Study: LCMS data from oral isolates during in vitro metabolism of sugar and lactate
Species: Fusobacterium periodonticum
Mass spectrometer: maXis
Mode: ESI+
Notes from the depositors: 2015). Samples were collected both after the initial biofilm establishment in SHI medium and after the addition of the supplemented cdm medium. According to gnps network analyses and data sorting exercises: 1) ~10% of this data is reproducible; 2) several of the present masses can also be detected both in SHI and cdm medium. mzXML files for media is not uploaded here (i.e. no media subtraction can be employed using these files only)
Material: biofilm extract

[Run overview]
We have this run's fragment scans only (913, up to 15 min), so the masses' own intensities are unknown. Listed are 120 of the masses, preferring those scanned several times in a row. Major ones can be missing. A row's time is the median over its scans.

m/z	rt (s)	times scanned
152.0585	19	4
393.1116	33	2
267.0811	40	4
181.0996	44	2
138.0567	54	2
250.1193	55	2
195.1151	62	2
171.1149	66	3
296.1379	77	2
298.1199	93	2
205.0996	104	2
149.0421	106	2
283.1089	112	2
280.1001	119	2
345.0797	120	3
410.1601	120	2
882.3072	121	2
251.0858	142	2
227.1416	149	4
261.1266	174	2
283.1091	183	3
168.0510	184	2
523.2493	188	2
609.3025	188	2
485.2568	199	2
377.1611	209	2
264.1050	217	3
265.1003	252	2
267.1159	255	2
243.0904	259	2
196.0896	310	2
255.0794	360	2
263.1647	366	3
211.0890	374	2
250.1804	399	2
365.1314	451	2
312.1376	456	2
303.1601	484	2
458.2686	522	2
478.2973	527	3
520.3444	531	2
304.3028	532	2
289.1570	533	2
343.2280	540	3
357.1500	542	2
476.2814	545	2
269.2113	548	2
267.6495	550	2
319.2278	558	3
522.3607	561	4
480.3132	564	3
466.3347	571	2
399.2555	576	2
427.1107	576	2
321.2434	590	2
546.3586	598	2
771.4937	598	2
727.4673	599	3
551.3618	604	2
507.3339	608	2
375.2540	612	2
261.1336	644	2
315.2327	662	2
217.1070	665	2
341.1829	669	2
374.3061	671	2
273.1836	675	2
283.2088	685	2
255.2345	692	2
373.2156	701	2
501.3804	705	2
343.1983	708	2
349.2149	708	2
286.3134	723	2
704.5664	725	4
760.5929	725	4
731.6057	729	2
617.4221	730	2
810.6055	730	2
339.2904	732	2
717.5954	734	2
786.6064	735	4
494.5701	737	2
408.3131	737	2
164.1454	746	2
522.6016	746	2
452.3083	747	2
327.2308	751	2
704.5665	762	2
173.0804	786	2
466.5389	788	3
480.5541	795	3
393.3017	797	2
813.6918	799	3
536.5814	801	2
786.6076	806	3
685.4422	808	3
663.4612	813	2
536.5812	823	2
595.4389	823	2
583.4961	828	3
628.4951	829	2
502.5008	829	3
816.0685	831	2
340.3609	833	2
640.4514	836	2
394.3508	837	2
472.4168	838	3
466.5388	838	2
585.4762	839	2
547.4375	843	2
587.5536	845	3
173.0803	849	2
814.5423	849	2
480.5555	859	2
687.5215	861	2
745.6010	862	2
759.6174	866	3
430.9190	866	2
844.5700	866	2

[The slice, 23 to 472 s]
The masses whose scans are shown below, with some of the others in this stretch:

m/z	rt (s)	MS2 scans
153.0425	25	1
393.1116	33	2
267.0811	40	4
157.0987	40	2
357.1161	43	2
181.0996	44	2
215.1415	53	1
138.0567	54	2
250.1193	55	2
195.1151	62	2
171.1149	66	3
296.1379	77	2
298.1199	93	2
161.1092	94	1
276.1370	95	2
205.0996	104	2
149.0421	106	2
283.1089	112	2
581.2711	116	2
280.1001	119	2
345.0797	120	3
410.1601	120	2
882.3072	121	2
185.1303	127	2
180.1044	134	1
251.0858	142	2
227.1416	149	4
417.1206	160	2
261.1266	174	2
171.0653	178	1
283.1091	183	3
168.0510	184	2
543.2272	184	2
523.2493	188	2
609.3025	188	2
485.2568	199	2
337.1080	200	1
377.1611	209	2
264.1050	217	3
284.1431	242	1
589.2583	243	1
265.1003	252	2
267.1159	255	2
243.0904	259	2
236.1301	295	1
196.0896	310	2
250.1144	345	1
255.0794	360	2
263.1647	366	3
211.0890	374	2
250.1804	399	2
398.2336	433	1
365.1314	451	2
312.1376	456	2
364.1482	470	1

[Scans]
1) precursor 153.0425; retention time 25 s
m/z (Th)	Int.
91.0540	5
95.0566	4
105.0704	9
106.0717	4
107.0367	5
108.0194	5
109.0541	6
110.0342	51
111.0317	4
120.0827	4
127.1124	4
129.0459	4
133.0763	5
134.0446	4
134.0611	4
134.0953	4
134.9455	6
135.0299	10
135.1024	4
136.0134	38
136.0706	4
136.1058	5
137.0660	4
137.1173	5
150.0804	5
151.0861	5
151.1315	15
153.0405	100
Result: Ion C5H5N4O2+, likely [M+H]+ of C5H4N4O2; structure open. Confidence 0.93.
Chance of each structure for C5H4N4O2 [M+H]+: Oxypurinol, O=c1nc2[nH][nH]cc-2c(=O)[nH]1: 0.35 | 3-hydroxy-7H-purin-6-one, O=c1ncn(O)c2nc[nH]c12: 0.03 | something else: 0.62
Peak formulas, by exact mass: m/z 107.0367 C4H3N4+ (loss of CH2O2) | m/z 108.0194 C4H2N3O+ (loss of CH3NO) | m/z 110.0342 C4H4N3O+ (loss of HNCO) | m/z 135.0299 C5H3N4O+ (loss of H2O) | m/z 153.0405 precursor

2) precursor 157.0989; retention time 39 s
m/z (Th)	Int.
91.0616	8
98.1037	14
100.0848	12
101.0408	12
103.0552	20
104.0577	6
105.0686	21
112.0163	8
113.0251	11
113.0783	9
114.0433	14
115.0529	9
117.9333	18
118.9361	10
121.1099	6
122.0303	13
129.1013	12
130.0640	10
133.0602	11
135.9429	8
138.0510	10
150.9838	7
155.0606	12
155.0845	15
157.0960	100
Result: Tentative composition C7H13N2O2+. A better scan would help confirm this. Much of the strong signal is not assigned to this ion.

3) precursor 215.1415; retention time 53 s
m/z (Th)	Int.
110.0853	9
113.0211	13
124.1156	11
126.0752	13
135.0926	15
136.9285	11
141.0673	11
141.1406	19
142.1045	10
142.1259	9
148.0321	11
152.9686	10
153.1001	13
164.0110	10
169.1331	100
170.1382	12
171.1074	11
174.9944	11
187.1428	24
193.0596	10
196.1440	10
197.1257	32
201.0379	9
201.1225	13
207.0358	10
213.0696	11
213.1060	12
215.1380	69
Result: Tentative composition C10H19N2O3+. Confidence 0.54.
Peak formulas, by exact mass: m/z 135.0926 C8H11N2+ | m/z 141.0673 C6H9N2O2+ (loss of C4H10O) | m/z 153.1001 C8H13N2O+ (loss of C2H6O2) | m/z 169.1331 C9H17N2O+ (loss of CH2O2) | m/z 187.1428 C9H19N2O2+ (loss of CO) | m/z 197.1257 C10H17N2O2+ (loss of H2O) | m/z 201.1225 C9H17N2O3+ (loss of CH2) | m/z 215.1380 precursor

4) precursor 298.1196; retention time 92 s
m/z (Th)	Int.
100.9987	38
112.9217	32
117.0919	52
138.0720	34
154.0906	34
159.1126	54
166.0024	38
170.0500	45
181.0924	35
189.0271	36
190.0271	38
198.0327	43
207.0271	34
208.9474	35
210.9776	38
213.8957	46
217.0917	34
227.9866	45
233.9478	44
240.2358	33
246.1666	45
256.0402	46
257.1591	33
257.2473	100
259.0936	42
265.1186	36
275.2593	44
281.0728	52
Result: Tentative composition C14H17N3NaO3+. This ion alone may not settle the call.

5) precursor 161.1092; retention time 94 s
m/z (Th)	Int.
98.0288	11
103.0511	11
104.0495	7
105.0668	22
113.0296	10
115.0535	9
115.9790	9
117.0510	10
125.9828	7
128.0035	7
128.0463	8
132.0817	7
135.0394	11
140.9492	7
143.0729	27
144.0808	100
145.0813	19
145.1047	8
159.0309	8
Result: Ion C10H13N2+, likely [M+H]+ of C10H12N2; structure open. Confidence 0.91.
Chance of each structure for C10H12N2 [M+H]+: Tryptamine, NCCc1c[nH]c2ccccc12: 0.09 | Anatabine, C1=CCC(c2cccnc2)NC1: 0.05 | something else: 0.86
Peak formulas, by exact mass: m/z 104.0495 C7H6N+ (loss of C3H7N) | m/z 115.0535 C9H7+ (loss of CH6N2) | m/z 132.0817 C9H10N+ (loss of CH3N) | m/z 144.0808 C10H10N+ (loss of NH3)

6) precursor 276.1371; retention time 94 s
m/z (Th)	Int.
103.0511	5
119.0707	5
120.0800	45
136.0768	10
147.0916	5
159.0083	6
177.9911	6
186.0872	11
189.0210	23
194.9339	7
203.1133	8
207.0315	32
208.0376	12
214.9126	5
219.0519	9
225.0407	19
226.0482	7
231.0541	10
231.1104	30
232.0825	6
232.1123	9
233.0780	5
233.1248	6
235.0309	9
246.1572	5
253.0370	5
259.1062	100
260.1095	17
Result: Tentatively Cyclo(S-Phe-S-Gln), NC(=O)CCC1NC(=O)C(Cc2ccccc2)NC1=O or a related isomer (C14H17N3O3, [M+H]+). Confidence 0.54. Class: Carboxylic acids and derivatives. A better scan would help confirm this.
Peak formulas, by exact mass: m/z 103.0511 C3H7N2O2+ | m/z 119.0707 C5H11O3+ | m/z 120.0800 C8H10N+ | m/z 136.0768 C8H10NO+ | m/z 147.0916 C9H11N2+ | m/z 186.0872 C7H12N3O3+ (loss of C7H6) | m/z 231.1104 C13H15N2O2+ (loss of CH3NO) | m/z 259.1062 C14H15N2O3+ (loss of NH3)

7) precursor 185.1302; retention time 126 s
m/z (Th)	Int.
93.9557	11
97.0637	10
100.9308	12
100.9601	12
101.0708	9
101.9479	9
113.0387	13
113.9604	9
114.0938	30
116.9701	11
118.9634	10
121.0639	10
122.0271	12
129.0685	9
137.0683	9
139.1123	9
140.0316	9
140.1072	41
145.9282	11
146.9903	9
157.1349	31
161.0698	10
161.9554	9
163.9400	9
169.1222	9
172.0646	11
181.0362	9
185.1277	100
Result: Neutral losses: CO to 157.1349, CH3NO to 140.1072. By mass alone: 157.1349 C8H17N2O+, 101.0708 C4H9N2O+. Formula: undetermined. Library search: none.

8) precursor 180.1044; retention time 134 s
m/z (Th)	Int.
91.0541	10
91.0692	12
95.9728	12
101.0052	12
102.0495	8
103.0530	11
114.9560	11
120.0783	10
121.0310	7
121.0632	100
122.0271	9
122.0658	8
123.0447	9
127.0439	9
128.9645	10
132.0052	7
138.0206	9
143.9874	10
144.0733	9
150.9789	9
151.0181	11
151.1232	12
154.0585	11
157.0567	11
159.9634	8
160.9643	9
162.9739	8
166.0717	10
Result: Tentative composition C10H14NO2+. Confidence 0.79.
Peak formulas, by exact mass: m/z 91.0541 C7H7+ (loss of C3H7NO2) | m/z 103.0530 C8H7+ (loss of C2H7NO2) | m/z 121.0632 C8H9O+ (loss of C2H5NO) | m/z 123.0447 C7H7O2+ (loss of C3H7N)

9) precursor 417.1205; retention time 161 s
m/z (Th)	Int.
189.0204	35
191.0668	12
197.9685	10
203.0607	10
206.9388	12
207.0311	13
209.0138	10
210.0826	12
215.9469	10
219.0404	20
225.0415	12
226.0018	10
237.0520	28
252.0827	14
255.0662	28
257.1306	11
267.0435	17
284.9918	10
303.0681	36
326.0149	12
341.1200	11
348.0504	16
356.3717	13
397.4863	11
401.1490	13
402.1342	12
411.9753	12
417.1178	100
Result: Neutral losses: C6H10O5 to 255.0662, C6H12O6 to 237.0520. Formula: undetermined. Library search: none.

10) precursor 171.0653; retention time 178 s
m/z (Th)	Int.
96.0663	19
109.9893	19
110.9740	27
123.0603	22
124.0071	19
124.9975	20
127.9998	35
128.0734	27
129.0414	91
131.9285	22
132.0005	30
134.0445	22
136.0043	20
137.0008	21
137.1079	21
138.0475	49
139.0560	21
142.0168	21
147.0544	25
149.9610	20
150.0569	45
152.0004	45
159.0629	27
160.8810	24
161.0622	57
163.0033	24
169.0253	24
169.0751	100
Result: Neutral losses: CH4S to 123.0603. Formula: undetermined. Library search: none.

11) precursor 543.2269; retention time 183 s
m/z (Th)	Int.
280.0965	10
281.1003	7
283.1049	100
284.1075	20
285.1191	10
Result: Ion formula C28H32N4NaO6+; adduct and structure open. Confidence 0.98.

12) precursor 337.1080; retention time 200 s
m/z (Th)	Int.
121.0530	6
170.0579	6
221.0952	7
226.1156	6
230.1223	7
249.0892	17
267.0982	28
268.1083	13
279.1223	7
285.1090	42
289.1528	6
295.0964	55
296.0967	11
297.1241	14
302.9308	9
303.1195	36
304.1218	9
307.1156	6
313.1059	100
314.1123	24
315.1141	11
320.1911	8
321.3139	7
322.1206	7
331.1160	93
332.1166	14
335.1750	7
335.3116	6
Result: Neutral losses: H2S to 303.1195, C2H2O to 295.0964. Formula: undetermined. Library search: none.

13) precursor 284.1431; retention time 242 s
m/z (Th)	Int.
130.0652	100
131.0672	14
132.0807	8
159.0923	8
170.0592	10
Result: [M+H]+ of C16H17N3O2: cyclo(L-Trp-L-Pro), O=C1NC(Cc2c[nH]c3ccccc23)C(=O)N2CCCC12, or an isomer much like it. Confidence 0.96. Class: Carboxylic acids and derivatives.
Peak formulas, by exact mass: m/z 130.0652 C9H8N+ | m/z 132.0807 C9H10N+ | m/z 159.0923 C10H11N2+ | m/z 170.0592 C11H8NO+

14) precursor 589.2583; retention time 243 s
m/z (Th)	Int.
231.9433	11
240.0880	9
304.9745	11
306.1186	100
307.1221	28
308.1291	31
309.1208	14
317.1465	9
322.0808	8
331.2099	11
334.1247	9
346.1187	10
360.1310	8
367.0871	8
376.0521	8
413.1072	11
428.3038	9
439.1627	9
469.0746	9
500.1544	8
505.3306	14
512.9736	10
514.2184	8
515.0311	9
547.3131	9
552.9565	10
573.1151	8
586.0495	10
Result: Appears at about the same time as scan 13, and together they fit one molecule, C16H17N3O2, as [M+H]+ there and [2M+Na]+ here. [2M+Na]+ of C16H17N3O2: cyclo(L-Trp-L-Pro), O=C1NC(Cc2c[nH]c3ccccc23)C(=O)N2CCCC12, or an isomer much like it. This ion alone may not settle the call. Confidence 0.91.
Peak formulas, by exact mass: m/z 240.0880 C12H10N5O+ | m/z 500.1544 C29H23N3NaO4+ (loss of C3H11N3) | m/z 514.2184 C30H29N5NaO2+ (loss of C2H5NO2)

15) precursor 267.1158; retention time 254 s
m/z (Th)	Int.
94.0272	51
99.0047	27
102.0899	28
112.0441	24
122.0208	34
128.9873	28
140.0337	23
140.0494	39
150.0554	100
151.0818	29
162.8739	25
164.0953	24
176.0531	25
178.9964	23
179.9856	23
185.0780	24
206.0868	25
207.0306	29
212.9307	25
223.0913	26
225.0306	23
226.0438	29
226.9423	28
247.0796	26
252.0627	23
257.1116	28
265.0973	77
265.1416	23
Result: Neutral losses: C3H9NO2 to 176.0531. Formula: undetermined. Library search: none.

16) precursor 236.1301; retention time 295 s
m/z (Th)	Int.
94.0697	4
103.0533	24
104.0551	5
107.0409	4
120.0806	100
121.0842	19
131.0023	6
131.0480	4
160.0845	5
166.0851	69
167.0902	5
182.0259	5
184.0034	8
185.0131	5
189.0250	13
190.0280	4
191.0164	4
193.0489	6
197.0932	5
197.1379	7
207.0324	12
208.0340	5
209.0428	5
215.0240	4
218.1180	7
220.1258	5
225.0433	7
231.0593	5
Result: Ion C13H18NO3+, likely [M+H]+ of C13H17NO3; structure open. Confidence 0.95. Class: Carboxylic acids and derivatives.
Chance of each structure for C13H17NO3 [M+H]+: Phe-C4:0, CCCC(=O)NC(Cc1ccccc1)C(=O)O: 0.38 | 2-(2-methylpropanoylamino)-3-phenylpropanoic acid, CC(C)C(=O)NC(Cc1ccccc1)C(=O)O: 0.08 | something else: 0.54
Peak formulas, by exact mass: m/z 103.0533 C8H7+ | m/z 120.0806 C8H10N+ | m/z 131.0480 C9H7O+ | m/z 166.0851 C9H12NO2+ (loss of C4H6O) | m/z 218.1180 C13H16NO2+ (loss of H2O)

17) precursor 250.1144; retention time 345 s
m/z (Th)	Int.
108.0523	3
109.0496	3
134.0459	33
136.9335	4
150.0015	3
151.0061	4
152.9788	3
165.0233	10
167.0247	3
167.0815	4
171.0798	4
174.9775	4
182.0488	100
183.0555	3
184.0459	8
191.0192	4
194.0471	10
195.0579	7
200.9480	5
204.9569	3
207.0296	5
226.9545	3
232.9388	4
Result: Ion C11H16N5S+, likely [M+H]+ of C11H15N5S; structure open. Confidence 0.93. Class: Imidazopyrimidines.
Chance of each structure for C11H15N5S [M+H]+: N-(3-methylbut-2-enyl)-2-methylsulfanyl-7H-purin-6-amine, CSc1nc(NCC=C(C)C)c2[nH]cnc2n1: 0.34 | something else: 0.66
Peak formulas, by exact mass: m/z 134.0459 C5H4N5+ | m/z 165.0233 C6H5N4S+ (loss of C5H11N) | m/z 182.0488 C6H8N5S+ (loss of C5H8) | m/z 194.0471 C7H8N5S+ (loss of C4H8)

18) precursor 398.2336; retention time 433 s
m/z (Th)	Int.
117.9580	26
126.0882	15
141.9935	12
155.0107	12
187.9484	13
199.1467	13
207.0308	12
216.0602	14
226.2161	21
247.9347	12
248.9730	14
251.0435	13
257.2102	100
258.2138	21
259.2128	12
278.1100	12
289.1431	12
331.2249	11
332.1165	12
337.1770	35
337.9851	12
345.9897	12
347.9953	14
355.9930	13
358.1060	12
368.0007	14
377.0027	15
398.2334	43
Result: Level 3: LPE 12:0 | C17H36NO7P | [M+H]+. The spectrum gives chain length, not branching or attachment site.
Peak formulas, by exact mass: m/z 199.1467 C15H19+ | m/z 216.0602 C5H15NO6P+ | m/z 226.2161 C14H28NO+ | m/z 257.2102 C15H29O3+ | m/z 289.1431 C10H26O7P+ | m/z 337.1770 C15H30O6P+ (loss of C2H7NO) | m/z 398.2334 precursor

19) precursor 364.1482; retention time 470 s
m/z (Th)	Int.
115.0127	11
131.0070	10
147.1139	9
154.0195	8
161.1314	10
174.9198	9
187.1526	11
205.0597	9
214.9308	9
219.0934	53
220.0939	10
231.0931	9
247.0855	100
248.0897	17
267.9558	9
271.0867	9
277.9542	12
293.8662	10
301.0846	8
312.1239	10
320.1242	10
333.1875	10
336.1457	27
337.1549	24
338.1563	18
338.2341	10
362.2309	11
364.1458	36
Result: Tentative composition C24H18N3O+. Confidence 0.58.
Chance of each structure for C24H17N3O [M+H]+: Trisindoline, O=C1Nc2ccccc2C1(c1c[nH]c2ccccc12)c1c[nH]c2ccccc12: 0.43 | O=C1c2ccccc2NC1(c1c[nH]c2ccccc12)c1c[nH]c2ccccc12: 0.05 | something else: 0.52
Peak formulas, by exact mass: m/z 219.0934 C15H11N2+ | m/z 231.0931 C16H11N2+ | m/z 247.0855 C16H11N2O+ | m/z 271.0867 C18H11N2O+ (loss of C6H7N) | m/z 336.1457 C23H18N3+ (loss of CO) | m/z 364.1458 precursor

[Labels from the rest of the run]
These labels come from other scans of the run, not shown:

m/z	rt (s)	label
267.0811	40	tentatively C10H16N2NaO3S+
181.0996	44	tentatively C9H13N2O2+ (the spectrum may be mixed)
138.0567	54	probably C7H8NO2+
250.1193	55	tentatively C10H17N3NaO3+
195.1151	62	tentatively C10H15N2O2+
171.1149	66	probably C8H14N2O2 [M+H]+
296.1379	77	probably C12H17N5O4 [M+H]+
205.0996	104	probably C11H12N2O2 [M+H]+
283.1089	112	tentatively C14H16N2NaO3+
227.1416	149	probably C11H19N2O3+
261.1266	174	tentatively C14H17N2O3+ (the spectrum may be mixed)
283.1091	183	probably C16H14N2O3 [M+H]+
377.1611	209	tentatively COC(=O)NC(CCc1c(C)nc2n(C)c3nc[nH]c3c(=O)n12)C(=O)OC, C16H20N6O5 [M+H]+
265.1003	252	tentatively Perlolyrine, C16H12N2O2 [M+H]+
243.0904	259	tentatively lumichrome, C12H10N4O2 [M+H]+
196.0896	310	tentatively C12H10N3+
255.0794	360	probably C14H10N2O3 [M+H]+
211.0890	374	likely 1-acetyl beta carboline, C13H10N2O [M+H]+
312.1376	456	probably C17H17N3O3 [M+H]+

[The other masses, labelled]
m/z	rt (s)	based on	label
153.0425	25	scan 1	probably C5H4N4O2 [M+H]+
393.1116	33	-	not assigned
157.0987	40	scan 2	tentatively C7H13N2O2+ (the spectrum may be mixed)
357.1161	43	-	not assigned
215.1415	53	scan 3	tentatively C10H19N2O3+
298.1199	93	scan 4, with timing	probably [M+Na]+ of the molecule that gives 276.1370 (tentatively Cyclo(S-Phe-S-Gln) or an isomer)
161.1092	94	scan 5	probably C10H12N2 [M+H]+
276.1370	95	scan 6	tentatively Cyclo(S-Phe-S-Gln) or an isomer, C14H17N3O3 [M+H]+
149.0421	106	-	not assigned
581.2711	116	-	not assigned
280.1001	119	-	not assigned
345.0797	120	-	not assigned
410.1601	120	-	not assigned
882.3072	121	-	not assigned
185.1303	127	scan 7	not assigned
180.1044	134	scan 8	tentatively C10H14NO2+
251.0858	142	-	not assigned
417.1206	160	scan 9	not assigned
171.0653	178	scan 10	not assigned
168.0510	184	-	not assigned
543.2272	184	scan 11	C28H32N4NaO6+
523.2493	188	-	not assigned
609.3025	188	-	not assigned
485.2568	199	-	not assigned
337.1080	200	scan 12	not assigned
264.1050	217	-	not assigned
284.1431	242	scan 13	cyclo(L-Trp-L-Pro) or an isomer, C16H17N3O2 [M+H]+
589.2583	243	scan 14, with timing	probably [2M+Na]+ of the molecule that gives 284.1431 (cyclo(L-Trp-L-Pro) or an isomer)
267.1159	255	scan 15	not assigned
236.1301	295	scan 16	probably C13H17NO3 [M+H]+
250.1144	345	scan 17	probably C11H15N5S [M+H]+
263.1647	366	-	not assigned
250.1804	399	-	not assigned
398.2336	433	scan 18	LPE 12:0, C17H36NO7P [M+H]+
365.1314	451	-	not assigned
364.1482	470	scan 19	tentatively C24H18N3O+

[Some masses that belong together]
- At 95 s, 2 masses probably come from one molecule, tentatively Cyclo(S-Phe-S-Gln) or an isomer (C14H17N3O3): 276.1370 [M+H]+ and 298.1199 [M+Na]+.
- At 242 s, 2 masses probably come from one molecule, cyclo(L-Trp-L-Pro) or an isomer (C16H17N3O2): 284.1431 [M+H]+ and 589.2583 [2M+Na]+.